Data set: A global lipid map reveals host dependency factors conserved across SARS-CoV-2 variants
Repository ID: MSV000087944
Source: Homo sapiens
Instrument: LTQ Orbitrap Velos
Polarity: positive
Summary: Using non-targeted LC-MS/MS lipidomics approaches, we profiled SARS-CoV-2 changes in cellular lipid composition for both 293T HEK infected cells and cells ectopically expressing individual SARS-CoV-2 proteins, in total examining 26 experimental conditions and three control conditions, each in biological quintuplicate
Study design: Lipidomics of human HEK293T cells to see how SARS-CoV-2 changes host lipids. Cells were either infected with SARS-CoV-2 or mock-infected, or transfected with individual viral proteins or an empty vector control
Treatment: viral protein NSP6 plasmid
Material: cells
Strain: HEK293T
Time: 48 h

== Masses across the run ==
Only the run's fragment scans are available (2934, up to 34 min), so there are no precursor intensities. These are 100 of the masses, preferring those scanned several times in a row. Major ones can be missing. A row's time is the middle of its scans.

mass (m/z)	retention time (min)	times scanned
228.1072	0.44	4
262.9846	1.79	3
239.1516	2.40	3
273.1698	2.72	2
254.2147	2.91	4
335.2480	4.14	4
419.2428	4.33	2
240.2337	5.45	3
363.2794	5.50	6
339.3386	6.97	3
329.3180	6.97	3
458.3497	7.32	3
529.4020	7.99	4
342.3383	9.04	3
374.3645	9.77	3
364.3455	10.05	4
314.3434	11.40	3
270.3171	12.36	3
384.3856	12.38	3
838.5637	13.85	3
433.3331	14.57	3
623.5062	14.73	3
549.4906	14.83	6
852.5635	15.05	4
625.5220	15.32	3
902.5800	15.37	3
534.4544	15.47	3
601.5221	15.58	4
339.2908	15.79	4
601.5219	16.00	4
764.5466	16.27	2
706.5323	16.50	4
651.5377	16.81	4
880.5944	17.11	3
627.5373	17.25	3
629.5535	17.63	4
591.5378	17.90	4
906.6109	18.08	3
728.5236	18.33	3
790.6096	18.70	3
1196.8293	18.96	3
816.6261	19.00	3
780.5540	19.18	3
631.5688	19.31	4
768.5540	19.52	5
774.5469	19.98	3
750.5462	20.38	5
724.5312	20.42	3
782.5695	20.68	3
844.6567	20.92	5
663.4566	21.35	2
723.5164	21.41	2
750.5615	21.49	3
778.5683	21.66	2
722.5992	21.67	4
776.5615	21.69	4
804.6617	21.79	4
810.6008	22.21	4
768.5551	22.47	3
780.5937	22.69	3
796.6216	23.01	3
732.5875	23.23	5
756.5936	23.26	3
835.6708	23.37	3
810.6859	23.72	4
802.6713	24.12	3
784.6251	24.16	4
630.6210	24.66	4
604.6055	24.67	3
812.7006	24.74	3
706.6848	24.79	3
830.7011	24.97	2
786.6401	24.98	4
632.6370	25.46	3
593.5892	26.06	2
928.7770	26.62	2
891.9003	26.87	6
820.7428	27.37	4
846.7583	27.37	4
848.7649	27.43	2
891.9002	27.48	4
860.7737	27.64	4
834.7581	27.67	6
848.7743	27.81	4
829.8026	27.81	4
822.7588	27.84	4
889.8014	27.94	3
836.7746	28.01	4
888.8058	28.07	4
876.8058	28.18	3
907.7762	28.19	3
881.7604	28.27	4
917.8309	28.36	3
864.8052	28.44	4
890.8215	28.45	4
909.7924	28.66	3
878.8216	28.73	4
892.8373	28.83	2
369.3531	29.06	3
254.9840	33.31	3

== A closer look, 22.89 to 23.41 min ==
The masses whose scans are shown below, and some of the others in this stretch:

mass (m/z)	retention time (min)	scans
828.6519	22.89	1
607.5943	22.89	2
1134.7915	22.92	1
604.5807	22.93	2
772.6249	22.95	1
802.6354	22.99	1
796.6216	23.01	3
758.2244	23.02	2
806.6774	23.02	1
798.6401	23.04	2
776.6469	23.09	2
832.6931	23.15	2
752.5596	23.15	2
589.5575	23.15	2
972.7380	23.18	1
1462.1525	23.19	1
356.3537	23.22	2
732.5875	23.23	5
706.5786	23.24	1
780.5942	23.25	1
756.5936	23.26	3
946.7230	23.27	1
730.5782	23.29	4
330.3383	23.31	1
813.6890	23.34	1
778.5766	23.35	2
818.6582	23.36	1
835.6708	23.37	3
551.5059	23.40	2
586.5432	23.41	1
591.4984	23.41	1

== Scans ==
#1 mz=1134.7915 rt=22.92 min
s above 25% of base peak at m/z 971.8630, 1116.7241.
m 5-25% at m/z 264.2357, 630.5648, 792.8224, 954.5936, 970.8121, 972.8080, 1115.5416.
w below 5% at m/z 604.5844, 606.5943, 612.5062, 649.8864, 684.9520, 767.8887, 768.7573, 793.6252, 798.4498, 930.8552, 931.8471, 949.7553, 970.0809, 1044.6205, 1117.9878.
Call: Ion formula probably C60H112NO18+. This scan alone may not settle the call.

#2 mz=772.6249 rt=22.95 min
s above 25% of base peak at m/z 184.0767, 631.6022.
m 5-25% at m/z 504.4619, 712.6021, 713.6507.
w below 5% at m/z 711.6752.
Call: Neutral losses: C2H4O2 to 712.6021. Ion formula probably C44H87NO7P+. Confidence 0.78. Class: Glycerophospholipids. This scan alone may not settle the call.

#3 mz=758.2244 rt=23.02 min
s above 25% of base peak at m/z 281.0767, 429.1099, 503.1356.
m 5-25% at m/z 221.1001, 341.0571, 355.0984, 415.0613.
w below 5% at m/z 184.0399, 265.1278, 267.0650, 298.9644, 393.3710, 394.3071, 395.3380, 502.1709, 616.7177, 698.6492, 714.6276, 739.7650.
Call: Likely siloxane background ion. This scan alone may not settle the call. Confidence 0.93.

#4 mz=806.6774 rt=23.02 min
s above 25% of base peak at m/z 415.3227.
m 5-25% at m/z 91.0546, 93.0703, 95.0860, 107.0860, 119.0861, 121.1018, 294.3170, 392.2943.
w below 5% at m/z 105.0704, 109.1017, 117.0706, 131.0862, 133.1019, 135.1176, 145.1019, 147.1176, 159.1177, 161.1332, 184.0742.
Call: Small ions: 121.1018 C9H13+, 119.0861 C9H11+, 107.0860 C8H11+, 95.0860 C7H11+, 93.0703 C7H9+.

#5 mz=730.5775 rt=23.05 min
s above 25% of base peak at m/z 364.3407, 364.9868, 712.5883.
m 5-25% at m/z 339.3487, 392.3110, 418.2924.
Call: Composition C41H81NO7P+; not identified further. This scan alone may not settle the call. Much of the strong signal is not assigned to this ion.

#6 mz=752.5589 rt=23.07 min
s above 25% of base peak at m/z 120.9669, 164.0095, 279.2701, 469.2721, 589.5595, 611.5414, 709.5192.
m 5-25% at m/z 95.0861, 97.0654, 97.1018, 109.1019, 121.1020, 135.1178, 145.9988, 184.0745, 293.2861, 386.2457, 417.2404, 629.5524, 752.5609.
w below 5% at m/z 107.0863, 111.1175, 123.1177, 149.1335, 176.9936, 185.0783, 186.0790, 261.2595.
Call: Neutral losses: C2H8NO4P to 611.5414. Ion formula probably C41H80NNaO7P+. Confidence 0.86. Class: Glycerophospholipids. This scan alone may not settle the call.

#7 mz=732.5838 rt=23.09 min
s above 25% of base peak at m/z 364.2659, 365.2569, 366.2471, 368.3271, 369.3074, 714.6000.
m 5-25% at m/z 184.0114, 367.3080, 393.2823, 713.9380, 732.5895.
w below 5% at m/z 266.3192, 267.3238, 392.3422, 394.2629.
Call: Ion formula probably C41H81NO7P+. What was isolated is the M+2 isotope of that ion.

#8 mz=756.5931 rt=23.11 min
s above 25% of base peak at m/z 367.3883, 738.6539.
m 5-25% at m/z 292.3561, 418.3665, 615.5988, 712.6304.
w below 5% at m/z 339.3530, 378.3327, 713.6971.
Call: Ion formula probably C43H83NO7P+. This scan alone may not settle the call. Much of the strong signal is not assigned to this ion.

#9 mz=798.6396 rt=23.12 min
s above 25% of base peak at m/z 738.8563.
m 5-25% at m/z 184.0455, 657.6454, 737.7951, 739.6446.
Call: Ion formula probably C46H89NO7P+. This scan alone may not settle the call. Much of the strong signal is not assigned to this ion.

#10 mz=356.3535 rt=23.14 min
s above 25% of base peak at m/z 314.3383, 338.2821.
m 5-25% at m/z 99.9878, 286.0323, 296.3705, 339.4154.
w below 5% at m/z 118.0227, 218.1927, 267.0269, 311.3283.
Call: Ion formula probably C22H46NO2+. Much of the strong signal is not assigned to this ion.

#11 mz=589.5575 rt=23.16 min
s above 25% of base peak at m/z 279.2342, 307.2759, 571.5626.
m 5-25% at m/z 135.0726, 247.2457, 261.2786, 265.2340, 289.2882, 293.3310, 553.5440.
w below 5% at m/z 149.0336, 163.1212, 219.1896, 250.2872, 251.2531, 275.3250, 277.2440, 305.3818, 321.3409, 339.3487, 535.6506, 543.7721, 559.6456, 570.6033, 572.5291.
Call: Composition C39H73O3+; not identified further. This scan alone may not settle the call. Much of the strong signal is not assigned to this ion.

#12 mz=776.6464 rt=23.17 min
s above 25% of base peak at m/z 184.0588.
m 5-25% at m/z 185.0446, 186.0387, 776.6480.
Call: Ion formula probably C44H89NO7P+. What was isolated is the M+2 isotope of that ion.

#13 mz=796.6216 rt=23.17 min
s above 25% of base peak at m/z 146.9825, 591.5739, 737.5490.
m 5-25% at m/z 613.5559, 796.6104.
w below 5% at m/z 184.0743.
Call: Neutral losses: C3H9N to 737.5490. Peaks explained: 737.5490 C41H79NaO7P+, 613.5559 C39H74NaO3+, 146.9825 C2H5NaO4P+. Ion formula probably C44H88NNaO7P+. Confidence 0.80.

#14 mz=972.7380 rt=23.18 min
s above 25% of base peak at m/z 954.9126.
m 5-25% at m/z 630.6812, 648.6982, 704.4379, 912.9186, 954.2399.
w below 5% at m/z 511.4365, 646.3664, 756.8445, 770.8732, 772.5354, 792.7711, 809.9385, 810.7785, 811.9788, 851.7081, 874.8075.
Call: Ion formula probably C54H102NO13+. This scan alone may not settle the call. Much of the strong signal is not assigned to this ion.

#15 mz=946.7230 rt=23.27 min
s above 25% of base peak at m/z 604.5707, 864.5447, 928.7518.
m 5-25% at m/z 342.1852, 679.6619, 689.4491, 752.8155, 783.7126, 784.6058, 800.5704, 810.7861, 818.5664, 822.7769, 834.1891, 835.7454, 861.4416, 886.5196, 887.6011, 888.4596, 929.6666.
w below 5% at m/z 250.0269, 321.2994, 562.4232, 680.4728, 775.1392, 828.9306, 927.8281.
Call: Ion formula probably C52H100NO13+. This scan alone may not settle the call.

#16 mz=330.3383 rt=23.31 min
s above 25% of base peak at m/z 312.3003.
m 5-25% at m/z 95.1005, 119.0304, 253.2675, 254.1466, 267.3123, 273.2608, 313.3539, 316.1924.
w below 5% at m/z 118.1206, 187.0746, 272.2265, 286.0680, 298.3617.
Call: Ion formula probably C20H44NO2+.

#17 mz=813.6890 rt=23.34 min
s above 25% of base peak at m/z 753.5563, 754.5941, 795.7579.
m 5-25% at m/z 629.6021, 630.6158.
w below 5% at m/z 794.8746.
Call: Ion formula probably C47H94N2O6P+. This scan alone may not settle the call. Much of the strong signal is not assigned to this ion.

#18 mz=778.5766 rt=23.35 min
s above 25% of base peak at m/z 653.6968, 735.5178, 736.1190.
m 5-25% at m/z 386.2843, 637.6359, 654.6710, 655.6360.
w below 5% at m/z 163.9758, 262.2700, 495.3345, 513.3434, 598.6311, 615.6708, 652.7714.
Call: Ion formula probably C43H82NNaO7P+. This scan alone may not settle the call. Much of the strong signal is not assigned to this ion.

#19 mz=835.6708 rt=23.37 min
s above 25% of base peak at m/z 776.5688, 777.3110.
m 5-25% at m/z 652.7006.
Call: Composition C47H93N2NaO6P+; not identified further. This scan alone may not settle the call. Much of the strong signal is not assigned to this ion.

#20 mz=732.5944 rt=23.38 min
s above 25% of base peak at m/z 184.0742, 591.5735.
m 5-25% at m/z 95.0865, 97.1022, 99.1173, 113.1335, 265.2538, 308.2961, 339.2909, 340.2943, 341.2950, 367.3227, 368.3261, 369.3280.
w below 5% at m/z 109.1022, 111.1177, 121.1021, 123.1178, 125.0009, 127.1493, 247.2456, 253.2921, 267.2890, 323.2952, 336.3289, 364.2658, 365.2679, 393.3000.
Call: Neutral losses: C2H8NO4P to 591.5735. Ion formula probably C41H83NO7P+. Confidence 0.81. Class: Glycerophospholipids.

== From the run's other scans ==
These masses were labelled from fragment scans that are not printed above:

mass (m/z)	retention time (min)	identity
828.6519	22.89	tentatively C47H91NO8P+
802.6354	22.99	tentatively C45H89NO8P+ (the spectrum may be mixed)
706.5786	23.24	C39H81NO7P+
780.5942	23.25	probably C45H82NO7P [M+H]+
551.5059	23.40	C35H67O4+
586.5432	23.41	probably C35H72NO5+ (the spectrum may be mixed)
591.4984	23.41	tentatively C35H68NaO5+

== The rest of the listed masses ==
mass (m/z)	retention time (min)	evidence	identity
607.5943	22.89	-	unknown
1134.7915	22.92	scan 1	tentatively C60H112NO18+
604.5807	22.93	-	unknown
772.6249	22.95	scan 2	tentatively C44H87NO7P+
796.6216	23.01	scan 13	tentatively C44H88NNaO7P+
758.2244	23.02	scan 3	probably a siloxane background ion
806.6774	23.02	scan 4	unknown
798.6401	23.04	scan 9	tentatively C46H89NO7P+ (the spectrum may be mixed)
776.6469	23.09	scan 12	perhaps an isotope peak of C44H89NO7P+
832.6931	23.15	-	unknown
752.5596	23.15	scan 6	tentatively C41H80NNaO7P+
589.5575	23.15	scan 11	probably C39H73O3+ (the spectrum may be mixed)
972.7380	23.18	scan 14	tentatively C54H102NO13+ (the spectrum may be mixed)
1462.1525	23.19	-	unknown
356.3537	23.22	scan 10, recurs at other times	tentatively C22H46NO2+ (the spectrum may be mixed) (perhaps background, or a peak's tail)
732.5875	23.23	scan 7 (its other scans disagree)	perhaps an isotope peak of C41H81NO7P+
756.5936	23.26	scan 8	tentatively C43H83NO7P+ (the spectrum may be mixed)
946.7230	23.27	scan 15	tentatively C52H100NO13+
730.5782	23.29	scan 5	probably C41H81NO7P+ (the spectrum may be mixed)
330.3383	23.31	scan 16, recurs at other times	tentatively C20H44NO2+ (perhaps background, or a peak's tail)
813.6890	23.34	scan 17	tentatively C47H94N2O6P+ (the spectrum may be mixed)
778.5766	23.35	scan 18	tentatively C43H82NNaO7P+ (the spectrum may be mixed)
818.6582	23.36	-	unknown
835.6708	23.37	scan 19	probably C47H93N2NaO6P+ (the spectrum may be mixed)